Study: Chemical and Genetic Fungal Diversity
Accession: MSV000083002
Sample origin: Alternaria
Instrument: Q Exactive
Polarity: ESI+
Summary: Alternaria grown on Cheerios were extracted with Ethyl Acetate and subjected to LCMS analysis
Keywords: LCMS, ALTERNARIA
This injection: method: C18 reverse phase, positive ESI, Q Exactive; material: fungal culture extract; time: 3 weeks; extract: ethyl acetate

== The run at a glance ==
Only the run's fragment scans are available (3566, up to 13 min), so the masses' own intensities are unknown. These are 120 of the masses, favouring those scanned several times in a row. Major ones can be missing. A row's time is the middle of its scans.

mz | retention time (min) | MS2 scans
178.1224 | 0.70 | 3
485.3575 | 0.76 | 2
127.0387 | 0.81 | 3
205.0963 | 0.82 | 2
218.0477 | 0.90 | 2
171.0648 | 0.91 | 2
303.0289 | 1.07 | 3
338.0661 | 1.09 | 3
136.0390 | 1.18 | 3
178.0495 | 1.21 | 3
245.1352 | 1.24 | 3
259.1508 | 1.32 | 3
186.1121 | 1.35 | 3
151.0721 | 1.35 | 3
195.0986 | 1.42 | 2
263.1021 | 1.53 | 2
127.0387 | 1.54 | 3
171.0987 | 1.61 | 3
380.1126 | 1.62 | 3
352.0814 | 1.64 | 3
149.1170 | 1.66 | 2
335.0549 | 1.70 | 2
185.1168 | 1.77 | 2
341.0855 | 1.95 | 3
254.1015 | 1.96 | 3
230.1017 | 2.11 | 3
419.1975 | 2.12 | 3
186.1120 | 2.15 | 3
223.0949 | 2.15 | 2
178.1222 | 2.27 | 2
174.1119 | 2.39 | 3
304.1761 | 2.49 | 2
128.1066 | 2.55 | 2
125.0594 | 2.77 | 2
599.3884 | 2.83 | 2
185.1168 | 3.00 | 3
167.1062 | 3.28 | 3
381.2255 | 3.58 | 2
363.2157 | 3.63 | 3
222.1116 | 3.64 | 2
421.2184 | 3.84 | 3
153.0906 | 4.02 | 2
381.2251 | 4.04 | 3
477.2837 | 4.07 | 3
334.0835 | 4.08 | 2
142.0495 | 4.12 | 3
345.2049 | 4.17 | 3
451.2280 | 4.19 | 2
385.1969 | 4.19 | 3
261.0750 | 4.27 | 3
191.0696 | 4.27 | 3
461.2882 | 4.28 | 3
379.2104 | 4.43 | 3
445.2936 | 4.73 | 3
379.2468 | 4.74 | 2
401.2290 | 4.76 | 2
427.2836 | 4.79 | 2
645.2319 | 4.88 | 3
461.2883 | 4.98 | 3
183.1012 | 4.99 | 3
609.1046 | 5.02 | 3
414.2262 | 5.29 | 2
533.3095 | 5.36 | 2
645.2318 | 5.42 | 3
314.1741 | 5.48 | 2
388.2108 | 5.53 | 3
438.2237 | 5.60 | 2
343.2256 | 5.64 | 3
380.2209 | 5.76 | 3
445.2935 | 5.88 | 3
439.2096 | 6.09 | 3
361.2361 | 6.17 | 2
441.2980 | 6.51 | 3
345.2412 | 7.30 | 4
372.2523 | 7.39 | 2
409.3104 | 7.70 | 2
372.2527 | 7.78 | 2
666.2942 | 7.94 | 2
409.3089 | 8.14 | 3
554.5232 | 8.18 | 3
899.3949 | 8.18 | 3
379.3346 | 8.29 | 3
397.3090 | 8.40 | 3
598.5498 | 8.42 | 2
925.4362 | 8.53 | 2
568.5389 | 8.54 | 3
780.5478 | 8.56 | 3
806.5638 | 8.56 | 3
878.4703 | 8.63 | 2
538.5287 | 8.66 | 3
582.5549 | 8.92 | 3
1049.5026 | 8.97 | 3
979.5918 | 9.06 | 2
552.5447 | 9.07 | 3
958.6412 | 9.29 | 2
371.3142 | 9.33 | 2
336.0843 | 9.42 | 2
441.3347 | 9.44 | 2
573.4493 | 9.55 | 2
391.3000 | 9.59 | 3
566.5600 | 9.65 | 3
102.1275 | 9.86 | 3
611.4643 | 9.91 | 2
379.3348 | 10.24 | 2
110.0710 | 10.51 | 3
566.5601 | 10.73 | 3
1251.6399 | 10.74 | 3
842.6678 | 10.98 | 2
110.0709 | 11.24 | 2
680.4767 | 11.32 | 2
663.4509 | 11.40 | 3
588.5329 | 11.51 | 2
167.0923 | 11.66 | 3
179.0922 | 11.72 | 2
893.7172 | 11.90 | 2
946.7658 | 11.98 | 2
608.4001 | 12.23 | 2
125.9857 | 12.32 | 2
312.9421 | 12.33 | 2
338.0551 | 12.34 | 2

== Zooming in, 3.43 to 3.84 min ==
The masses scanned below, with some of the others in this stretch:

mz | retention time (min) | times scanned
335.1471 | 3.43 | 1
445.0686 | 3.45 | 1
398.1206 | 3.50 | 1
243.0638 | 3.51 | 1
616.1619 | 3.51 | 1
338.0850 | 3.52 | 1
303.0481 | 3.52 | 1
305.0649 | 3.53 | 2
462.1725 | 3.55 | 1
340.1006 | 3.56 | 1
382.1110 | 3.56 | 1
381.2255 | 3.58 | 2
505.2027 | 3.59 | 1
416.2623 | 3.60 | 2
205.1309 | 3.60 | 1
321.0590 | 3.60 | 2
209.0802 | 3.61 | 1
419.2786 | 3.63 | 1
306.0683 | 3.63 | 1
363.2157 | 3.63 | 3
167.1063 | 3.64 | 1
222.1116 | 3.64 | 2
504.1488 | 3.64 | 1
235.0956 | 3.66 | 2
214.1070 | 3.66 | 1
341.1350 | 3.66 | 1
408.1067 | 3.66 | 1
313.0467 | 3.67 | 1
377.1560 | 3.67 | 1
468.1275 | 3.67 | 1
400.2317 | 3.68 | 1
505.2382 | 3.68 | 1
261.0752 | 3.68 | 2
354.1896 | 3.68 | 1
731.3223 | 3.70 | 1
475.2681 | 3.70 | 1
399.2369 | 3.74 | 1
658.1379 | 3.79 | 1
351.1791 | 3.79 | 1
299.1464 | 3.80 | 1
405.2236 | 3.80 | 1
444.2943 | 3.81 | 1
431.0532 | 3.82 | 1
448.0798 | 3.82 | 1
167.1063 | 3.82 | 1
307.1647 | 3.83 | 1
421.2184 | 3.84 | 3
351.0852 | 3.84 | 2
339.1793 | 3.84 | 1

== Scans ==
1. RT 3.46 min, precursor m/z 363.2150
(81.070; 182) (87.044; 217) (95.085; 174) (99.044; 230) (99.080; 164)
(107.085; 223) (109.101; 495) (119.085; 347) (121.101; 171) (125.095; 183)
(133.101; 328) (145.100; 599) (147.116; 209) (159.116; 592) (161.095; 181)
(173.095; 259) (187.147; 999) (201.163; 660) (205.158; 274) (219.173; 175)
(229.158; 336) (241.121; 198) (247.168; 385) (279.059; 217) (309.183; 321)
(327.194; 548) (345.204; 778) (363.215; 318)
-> The ion is C21H31O5+.
Annotated peaks: 363.215: C21H31O5+ (precursor); 345.204: C21H29O4+ loss of H2O; 327.194: C21H27O3+ loss of 2 H2O; 309.183: C21H25O2+ loss of 3 H2O; 247.168: C16H23O2+ loss of C5H8O3; 229.158: C16H21O+ loss of C5H10O4; 219.173: C15H23O+ loss of C6H8O4; 205.158: C14H21O+ loss of C7H10O4; 201.163: C15H21+ loss of C6H10O5; 187.147: C14H19+ loss of C7H12O5; 173.095: C12H13O+ loss of C9H18O4; 161.095: C11H13O+; 159.116: C12H15+; 147.116: C11H15+; 145.100: C11H13+; 133.101: C10H13+; 125.095: C8H13O+; 119.085: C9H11+; 109.101: C8H13+; 107.085: C8H11+; 99.080: C6H11O+; 99.044: C5H7O2+; 95.085: C7H11+; 87.044: C4H7O2+; 81.070: C6H9+

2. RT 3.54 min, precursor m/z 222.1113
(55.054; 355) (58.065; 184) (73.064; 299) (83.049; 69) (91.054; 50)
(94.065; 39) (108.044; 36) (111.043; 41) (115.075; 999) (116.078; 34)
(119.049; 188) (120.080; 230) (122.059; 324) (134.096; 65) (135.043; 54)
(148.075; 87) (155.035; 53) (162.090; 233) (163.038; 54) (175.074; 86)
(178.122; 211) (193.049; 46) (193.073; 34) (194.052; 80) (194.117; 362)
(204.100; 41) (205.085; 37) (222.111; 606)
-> The ion is C12H16NO3+.
Annotated peaks: 222.111: C12H16NO3+ (precursor); 194.117: C11H16NO2+ loss of CO; 178.122: C11H16NO+ loss of CO2; 175.074: C11H11O2+ loss of CH5NO; 163.038: C9H7O3+ loss of C3H9N; 162.090: C10H12NO+ loss of C2H4O2; 148.075: C9H10NO+ loss of C3H6O2; 135.043: C8H7O2+ loss of C4H9NO; 134.096: C9H12N+ loss of C3H4O3; 122.059: C7H8NO+ loss of C5H8O2; 120.080: C8H10N+ loss of C4H6O3; 119.049: C8H7O+ loss of C4H9NO2; 115.075: C6H11O2+ loss of C6H5NO; 111.043: C6H7O2+ loss of C6H9NO; 91.054: C7H7+ loss of C5H9NO3; 83.049: C5H7O+ loss of C7H9NO2; 73.064: C4H9O+ loss of C8H7NO2; 58.065: C3H8N+ loss of C9H8O3; 55.054: C4H7+ loss of C8H9NO3

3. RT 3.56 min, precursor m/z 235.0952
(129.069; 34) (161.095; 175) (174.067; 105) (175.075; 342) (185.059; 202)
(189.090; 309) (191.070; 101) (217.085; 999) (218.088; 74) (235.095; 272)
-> The ion is C13H15O4+.
Annotated peaks: 235.095: C13H15O4+ (precursor); 217.085: C13H13O3+ loss of H2O; 191.070: C11H11O3+ loss of C2H4O; 189.090: C12H13O2+ loss of CH2O2; 185.059: C12H9O2+; 175.075: C11H11O2+ loss of C2H4O2; 174.067: C11H10O2+•; 161.095: C11H13O+ loss of C2H2O3

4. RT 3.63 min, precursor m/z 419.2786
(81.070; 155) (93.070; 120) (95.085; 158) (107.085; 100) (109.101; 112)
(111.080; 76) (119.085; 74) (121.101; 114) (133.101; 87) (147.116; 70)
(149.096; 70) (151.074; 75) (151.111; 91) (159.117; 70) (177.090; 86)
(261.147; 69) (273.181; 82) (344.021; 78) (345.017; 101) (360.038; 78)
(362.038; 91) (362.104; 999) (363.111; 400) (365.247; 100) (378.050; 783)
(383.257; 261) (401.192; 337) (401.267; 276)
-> The ion is C25H39O5+.

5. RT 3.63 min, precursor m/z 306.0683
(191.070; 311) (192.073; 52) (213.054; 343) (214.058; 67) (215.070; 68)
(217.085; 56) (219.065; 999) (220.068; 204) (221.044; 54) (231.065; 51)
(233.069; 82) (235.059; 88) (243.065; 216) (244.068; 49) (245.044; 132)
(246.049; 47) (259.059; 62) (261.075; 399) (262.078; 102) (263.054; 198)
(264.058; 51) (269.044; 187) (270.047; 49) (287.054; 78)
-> Ion C15H13O7+, likely [M+H]+ of C15H12O7; structure open. The selected precursor is its M+1 isotope peak.

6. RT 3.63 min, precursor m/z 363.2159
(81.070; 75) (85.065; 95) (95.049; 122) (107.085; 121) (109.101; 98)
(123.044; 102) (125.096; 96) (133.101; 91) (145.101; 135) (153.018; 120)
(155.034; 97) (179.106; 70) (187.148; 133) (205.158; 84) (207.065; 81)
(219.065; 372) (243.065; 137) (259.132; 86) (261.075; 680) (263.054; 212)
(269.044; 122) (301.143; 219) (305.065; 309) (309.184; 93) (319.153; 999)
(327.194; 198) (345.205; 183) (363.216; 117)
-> Ion C21H31O5+, likely [M+H]+ of C21H30O5; structure open.
Annotated peaks: 363.216: C21H31O5+ (precursor); 345.205: C21H29O4+ loss of H2O; 327.194: C21H27O3+ loss of 2 H2O; 319.153: C18H23O5+ loss of C3H8; 309.184: C21H25O2+ loss of 3 H2O; 301.143: C18H21O4+; 259.132: C16H19O3+ loss of C5H12O2; 219.065: C12H11O4+ loss of C9H20O; 207.065: C11H11O4+ loss of C10H20O; 205.158: C14H21O+ loss of C7H10O4; 187.148: C14H19+ loss of C7H12O5; 179.106: C11H15O2+ loss of C10H16O3; 155.034: C7H7O4+; 153.018: C7H5O4+; 145.101: C11H13+; 133.101: C10H13+; 125.096: C8H13O+; 123.044: C7H7O2+; 109.101: C8H13+; 107.085: C8H11+; 95.049: C6H7O+; 85.065: C5H9O+; 81.070: C6H9+

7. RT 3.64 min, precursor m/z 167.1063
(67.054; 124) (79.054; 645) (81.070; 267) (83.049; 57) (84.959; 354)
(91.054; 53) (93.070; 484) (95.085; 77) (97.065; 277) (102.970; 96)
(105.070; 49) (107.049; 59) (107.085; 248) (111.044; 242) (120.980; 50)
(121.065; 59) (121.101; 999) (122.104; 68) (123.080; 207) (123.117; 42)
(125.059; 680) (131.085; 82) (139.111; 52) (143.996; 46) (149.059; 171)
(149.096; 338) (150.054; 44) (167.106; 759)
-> The ion is C10H15O2+.
Annotated peaks: 167.106: C10H15O2+ (precursor); 149.096: C10H13O+ loss of H2O; 139.111: C9H15O+ loss of CO; 131.085: C10H11+ loss of 2 H2O; 125.059: C7H9O2+ loss of C3H6; 123.117: C9H15+ loss of CO2; 123.080: C8H11O+ loss of C2H4O; 121.065: C8H9O+ loss of C2H6O; 111.044: C6H7O2+ loss of C4H8; 107.085: C8H11+ loss of C2H4O2; 107.049: C7H7O+ loss of C3H8O; 105.070: C8H9+ loss of C2H6O2; 97.065: C6H9O+ loss of C4H6O; 95.085: C7H11+ loss of C3H4O2; 93.070: C7H9+ loss of C3H6O2; 91.054: C7H7+ loss of C3H8O2; 83.049: C5H7O+ loss of C5H8O; 81.070: C6H9+ loss of C4H6O2; 79.054: C6H7+ loss of C4H8O2; 67.054: C5H7+ loss of C5H8O2

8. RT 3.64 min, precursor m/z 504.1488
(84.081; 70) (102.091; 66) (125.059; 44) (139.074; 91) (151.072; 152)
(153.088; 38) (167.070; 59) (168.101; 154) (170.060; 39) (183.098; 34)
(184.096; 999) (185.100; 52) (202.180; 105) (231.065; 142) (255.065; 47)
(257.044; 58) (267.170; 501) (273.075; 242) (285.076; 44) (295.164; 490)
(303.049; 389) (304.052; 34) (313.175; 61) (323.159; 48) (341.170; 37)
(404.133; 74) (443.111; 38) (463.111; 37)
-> By mass alone: 102.091 C5H12NO+, 84.081 C5H10N+.

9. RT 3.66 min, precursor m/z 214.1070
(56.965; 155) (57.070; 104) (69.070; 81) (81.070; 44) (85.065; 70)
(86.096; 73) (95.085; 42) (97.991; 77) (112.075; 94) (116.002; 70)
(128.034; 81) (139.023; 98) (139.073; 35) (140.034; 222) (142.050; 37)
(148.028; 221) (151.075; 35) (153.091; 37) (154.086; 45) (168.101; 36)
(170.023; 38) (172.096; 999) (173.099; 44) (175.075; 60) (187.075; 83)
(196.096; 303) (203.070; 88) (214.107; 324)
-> Ion C10H16NO4+, likely [M+H]+ of C10H15NO4; structure open.
Annotated peaks: 214.107: C10H16NO4+ (precursor); 196.096: C10H14NO3+ loss of H2O; 172.096: C8H14NO3+ loss of C2H2O; 154.086: C8H12NO2+ loss of C2H4O2; 140.034: C6H6NO3+ loss of C4H10O; 128.034: C5H6NO3+ loss of C5H10O; 112.075: C6H10NO+ loss of C4H6O3; 95.085: C7H11+ loss of C3H5NO4; 86.096: C5H12N+ loss of C5H4O4; 85.065: C5H9O+ loss of C5H7NO3; 81.070: C6H9+ loss of C4H7NO4; 69.070: C5H9+ loss of C5H7NO4; 57.070: C4H9+ loss of C6H7NO4

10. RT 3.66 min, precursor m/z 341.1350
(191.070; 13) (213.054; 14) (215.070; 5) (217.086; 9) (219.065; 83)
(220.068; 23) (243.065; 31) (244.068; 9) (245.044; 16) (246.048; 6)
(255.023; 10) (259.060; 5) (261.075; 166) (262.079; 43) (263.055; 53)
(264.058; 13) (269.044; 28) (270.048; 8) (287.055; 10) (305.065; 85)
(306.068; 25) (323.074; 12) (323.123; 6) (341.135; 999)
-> Best ion formula, uncertain: C18H22NaO5+. A better scan would help confirm this.
Annotated peaks: 341.135: C18H22NaO5+ (precursor); 261.075: C14H13O5+ loss of C4H9Na; 243.065: C14H11O4+; 219.065: C12H11O4+ loss of C6H11NaO; 217.086: C13H13O3+ loss of C5H9NaO2; 213.054: C13H9O3+; 191.070: C11H11O3+ loss of C7H11NaO2

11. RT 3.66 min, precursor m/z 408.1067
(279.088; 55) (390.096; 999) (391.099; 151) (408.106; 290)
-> Best ion formula, uncertain: C22H18NO7+.
Annotated peaks: 408.106: C22H18NO7+ (precursor); 390.096: C22H16NO6+ loss of H2O

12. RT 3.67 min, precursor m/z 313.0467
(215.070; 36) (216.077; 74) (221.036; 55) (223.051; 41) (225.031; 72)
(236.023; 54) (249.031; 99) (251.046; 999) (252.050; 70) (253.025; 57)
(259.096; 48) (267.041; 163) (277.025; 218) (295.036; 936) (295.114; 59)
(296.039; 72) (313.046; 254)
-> Ion C14H14ClO6+, likely [M+H]+ of C14H13ClO6; structure open.
Annotated peaks: 313.046: C14H14ClO6+ (precursor); 295.036: C14H12ClO5+ loss of H2O; 277.025: C14H10ClO4+ loss of 2 H2O; 267.041: C13H12ClO4+ loss of CH2O2; 253.025: C12H10ClO4+ loss of C2H4O2; 251.046: C13H12ClO3+ loss of CH2O3; 249.031: C13H10ClO3+ loss of CH2O2 + H2O; 225.031: C11H10ClO3+ loss of C3H4O3; 223.051: C12H12ClO2+ loss of C2H2O4; 221.036: C12H10ClO2+ loss of C2H4O4

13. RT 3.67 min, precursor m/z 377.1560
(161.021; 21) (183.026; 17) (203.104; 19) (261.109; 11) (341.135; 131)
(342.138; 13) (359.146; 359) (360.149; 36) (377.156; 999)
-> Ion C18H26NaO7+, likely [M+Na]+ of C18H26O7; structure open.
Annotated peaks: 377.156: C18H26NaO7+ (precursor); 359.146: C18H24NaO6+ loss of H2O; 203.104: C11H16NaO2+ loss of C7H10O5; 183.026: C6H8NaO5+ loss of C12H18O2; 161.021: C7H6NaO3+

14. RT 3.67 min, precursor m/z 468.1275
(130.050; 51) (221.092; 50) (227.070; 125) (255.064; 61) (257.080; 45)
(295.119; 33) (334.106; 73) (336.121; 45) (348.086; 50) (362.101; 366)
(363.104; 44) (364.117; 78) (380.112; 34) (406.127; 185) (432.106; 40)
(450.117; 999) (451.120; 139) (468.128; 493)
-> The ion is C24H22NO9+.
Annotated peaks: 468.128: C24H22NO9+ (precursor); 450.117: C24H20NO8+ loss of H2O; 432.106: C24H18NO7+ loss of 2 H2O; 406.127: C23H20NO6+ loss of CH2O3; 364.117: C21H18NO5+ loss of C3H4O4; 362.101: C21H16NO5+ loss of C3H6O4; 348.086: C20H14NO5+ loss of C4H8O4; 336.121: C20H18NO4+ loss of C4H4O5; 334.106: C20H16NO4+ loss of C4H6O5; 257.080: C15H13O4+; 255.064: C15H11O4+; 227.070: C14H11O3+; 130.050: C5H8NO3+

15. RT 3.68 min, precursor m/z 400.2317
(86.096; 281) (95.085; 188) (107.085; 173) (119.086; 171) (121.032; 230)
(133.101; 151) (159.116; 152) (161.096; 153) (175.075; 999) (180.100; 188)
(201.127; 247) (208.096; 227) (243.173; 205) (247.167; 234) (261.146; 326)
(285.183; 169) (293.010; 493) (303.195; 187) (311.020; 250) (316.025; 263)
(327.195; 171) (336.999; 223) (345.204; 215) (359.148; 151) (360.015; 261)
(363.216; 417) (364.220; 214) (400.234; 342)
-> Best ion formula, uncertain: C20H34NO7+.
Annotated peaks: 400.234: C20H34NO7+ (precursor); 303.195: C19H27O3+; 285.183: C19H25O2+; 243.173: C17H23O+; 208.096: C11H14NO3+ loss of C9H20O4; 201.127: C14H17O+; 175.075: C11H11O2+; 161.096: C11H13O+; 159.116: C12H15+; 133.101: C10H13+; 119.086: C9H11+; 107.085: C8H11+; 95.085: C7H11+

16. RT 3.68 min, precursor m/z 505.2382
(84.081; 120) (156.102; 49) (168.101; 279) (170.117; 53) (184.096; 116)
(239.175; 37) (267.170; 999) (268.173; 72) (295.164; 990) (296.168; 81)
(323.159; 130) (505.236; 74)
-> By mass alone: 170.117 C9H16NO2+, 84.081 C5H10N+. Tentative formulas, best first: C23H41N2O6S2+, score 0.33.

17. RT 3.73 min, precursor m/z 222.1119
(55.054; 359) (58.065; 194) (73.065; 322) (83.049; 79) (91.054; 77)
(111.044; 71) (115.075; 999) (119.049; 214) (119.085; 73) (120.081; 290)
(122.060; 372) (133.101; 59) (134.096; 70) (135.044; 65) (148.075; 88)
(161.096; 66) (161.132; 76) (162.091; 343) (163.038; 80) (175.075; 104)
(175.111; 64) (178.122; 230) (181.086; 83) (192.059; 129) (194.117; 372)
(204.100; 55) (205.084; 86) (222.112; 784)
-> The ion is C12H16NO3+.
Annotated peaks: 222.112: C12H16NO3+ (precursor); 204.100: C12H14NO2+ loss of H2O; 194.117: C11H16NO2+ loss of CO; 181.086: C10H13O3+ loss of C2H3N; 178.122: C11H16NO+ loss of CO2; 175.075: C11H11O2+ loss of CH5NO; 163.038: C9H7O3+ loss of C3H9N; 162.091: C10H12NO+ loss of C2H4O2; 161.096: C11H13O+ loss of CH3NO2; 148.075: C9H10NO+ loss of C3H6O2; 135.044: C8H7O2+ loss of C4H9NO; 134.096: C9H12N+ loss of C3H4O3; 133.101: C10H13+ loss of C2H3NO3; 122.060: C7H8NO+ loss of C5H8O2; 120.081: C8H10N+ loss of C4H6O3; 119.085: C9H11+ loss of C3H5NO3; 119.049: C8H7O+ loss of C4H9NO2; 115.075: C6H11O2+ loss of C6H5NO; 111.044: C6H7O2+ loss of C6H9NO; 91.054: C7H7+ loss of C5H9NO3; 83.049: C5H7O+ loss of C7H9NO2; 73.065: C4H9O+ loss of C8H7NO2; 58.065: C3H8N+ loss of C9H8O3; 55.054: C4H7+ loss of C8H9NO3

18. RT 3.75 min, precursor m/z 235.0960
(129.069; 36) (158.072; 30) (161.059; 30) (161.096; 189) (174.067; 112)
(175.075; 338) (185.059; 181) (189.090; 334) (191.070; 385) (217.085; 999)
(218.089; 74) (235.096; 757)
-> Ion C13H15O4+, likely [M+H]+ of C13H14O4; structure open.
Annotated peaks: 235.096: C13H15O4+ (precursor); 217.085: C13H13O3+ loss of H2O; 191.070: C11H11O3+ loss of C2H4O; 189.090: C12H13O2+ loss of CH2O2; 185.059: C12H9O2+; 175.075: C11H11O2+ loss of C2H4O2; 174.067: C11H10O2+•; 161.096: C11H13O+ loss of C2H2O3

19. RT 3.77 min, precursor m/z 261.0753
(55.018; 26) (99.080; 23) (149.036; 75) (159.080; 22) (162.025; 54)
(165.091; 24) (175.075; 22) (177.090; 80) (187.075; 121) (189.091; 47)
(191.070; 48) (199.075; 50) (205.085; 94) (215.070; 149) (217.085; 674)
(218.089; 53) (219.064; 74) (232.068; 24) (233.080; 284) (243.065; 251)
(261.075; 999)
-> Ion C14H13O5+, likely [M+H]+ of C14H12O5; structure open.
Candidates, with the chance of each: 1-deoxyrubralactone, COc1cc(O)c2c(=O)oc3c(c2c1)C(C)CC3=O as [M+H]+ 0.19; Alternarienonic acid, COc1cc(O)c(C(=O)O)c(C2=C(C)CC(O)C2=O)c1 as [M+H-H2O]+ 0.07; not listed 0.74
Annotated peaks: 261.075: C14H13O5+ (precursor); 243.065: C14H11O4+ loss of H2O; 233.080: C13H13O4+ loss of CO; 219.064: C12H11O4+ loss of C2H2O; 217.085: C13H13O3+ loss of CO2; 215.070: C13H11O3+ loss of CH2O2; 205.085: C12H13O3+ loss of C2O2; 199.075: C13H11O2+ loss of CH2O3; 191.070: C11H11O3+ loss of C3H2O2; 189.091: C12H13O2+ loss of C2O3; 187.075: C12H11O2+ loss of C2H2O3; 177.090: C11H13O2+ loss of C3O3

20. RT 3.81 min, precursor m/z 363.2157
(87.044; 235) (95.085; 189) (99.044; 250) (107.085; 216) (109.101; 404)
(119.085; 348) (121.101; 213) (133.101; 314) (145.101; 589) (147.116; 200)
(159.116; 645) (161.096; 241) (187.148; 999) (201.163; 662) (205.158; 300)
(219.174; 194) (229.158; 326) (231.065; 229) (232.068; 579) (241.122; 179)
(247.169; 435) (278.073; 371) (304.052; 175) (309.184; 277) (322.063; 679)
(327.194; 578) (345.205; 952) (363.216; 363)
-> The ion is C21H31O5+.
Annotated peaks: 363.216: C21H31O5+ (precursor); 345.205: C21H29O4+ loss of H2O; 327.194: C21H27O3+ loss of 2 H2O; 309.184: C21H25O2+ loss of 3 H2O; 247.169: C16H23O2+ loss of C5H8O3; 229.158: C16H21O+ loss of C5H10O4; 219.174: C15H23O+ loss of C6H8O4; 205.158: C14H21O+ loss of C7H10O4; 201.163: C15H21+ loss of C6H10O5; 187.148: C14H19+ loss of C7H12O5; 161.096: C11H13O+; 159.116: C12H15+; 147.116: C11H15+; 145.101: C11H13+; 133.101: C10H13+; 119.085: C9H11+; 109.101: C8H13+; 107.085: C8H11+; 99.044: C5H7O2+; 95.085: C7H11+; 87.044: C4H7O2+

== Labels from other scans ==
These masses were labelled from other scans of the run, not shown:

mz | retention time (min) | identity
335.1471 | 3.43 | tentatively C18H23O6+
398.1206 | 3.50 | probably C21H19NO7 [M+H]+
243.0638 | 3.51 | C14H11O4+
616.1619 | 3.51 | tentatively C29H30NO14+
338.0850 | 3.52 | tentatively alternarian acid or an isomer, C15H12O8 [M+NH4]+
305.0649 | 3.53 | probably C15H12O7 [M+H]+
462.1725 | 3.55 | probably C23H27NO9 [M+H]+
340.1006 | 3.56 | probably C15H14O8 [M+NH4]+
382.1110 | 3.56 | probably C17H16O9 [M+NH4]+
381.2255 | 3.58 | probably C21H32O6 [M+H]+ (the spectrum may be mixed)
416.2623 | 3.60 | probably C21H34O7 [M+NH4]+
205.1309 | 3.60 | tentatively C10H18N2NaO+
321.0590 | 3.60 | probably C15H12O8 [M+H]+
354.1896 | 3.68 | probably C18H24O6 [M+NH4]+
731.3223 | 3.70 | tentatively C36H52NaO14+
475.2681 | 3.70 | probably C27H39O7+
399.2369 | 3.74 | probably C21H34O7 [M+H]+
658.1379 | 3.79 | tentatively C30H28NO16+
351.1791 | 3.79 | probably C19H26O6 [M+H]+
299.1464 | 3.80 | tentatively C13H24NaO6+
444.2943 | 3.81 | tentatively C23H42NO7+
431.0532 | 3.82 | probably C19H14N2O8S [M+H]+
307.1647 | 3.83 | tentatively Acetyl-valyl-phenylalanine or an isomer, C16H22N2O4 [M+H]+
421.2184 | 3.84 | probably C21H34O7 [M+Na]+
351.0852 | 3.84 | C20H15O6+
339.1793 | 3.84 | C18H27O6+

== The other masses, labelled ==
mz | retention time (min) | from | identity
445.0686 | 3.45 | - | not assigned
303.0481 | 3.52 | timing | probably [M+H-H2O]+ of the molecule that gives 338.0850 (tentatively alternarian acid or an isomer)
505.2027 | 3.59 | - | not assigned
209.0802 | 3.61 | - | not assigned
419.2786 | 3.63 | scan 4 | probably C25H39O5+
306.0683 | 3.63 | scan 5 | perhaps an isotope peak of C15H13O7+
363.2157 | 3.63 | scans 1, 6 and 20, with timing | probably [M+H-H2O]+ of the molecule that gives 381.2255 (C21H32O6)
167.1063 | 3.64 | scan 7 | C10H15O2+
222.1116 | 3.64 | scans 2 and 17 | C12H16NO3+
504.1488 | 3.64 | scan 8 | not assigned
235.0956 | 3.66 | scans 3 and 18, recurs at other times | probably C13H14O4 [M+H]+ (perhaps background, or a peak's tail)
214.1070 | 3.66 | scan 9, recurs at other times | probably C10H15NO4 [M+H]+ (perhaps background, or a peak's tail)
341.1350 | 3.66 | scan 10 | tentatively C18H22NaO5+
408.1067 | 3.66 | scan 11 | tentatively C22H18NO7+
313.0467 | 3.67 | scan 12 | probably C14H13ClO6 [M+H]+
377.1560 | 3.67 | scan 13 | probably C18H26O7 [M+Na]+
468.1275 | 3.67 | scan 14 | C24H22NO9+
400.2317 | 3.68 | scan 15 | tentatively C20H34NO7+
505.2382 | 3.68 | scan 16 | not assigned
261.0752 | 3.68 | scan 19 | probably C14H12O5 [M+H]+
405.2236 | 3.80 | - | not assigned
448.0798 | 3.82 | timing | probably [M+NH4]+ of the molecule that gives 431.0532 (C19H14N2O8S)
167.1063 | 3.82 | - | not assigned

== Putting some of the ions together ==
- At 3.52 min, 2 masses probably come from one molecule, tentatively alternarian acid or an isomer (C15H12O8): 338.0850 [M+NH4]+ and 303.0481 [M+H-H2O]+.
- At 3.58 min, 2 masses probably come from one molecule, C21H32O6: 381.2255 [M+H]+ and 363.2157 [M+H-H2O]+.
- At 3.82 min, 2 masses probably come from one molecule, C19H14N2O8S: 431.0532 [M+H]+ and 448.0798 [M+NH4]+.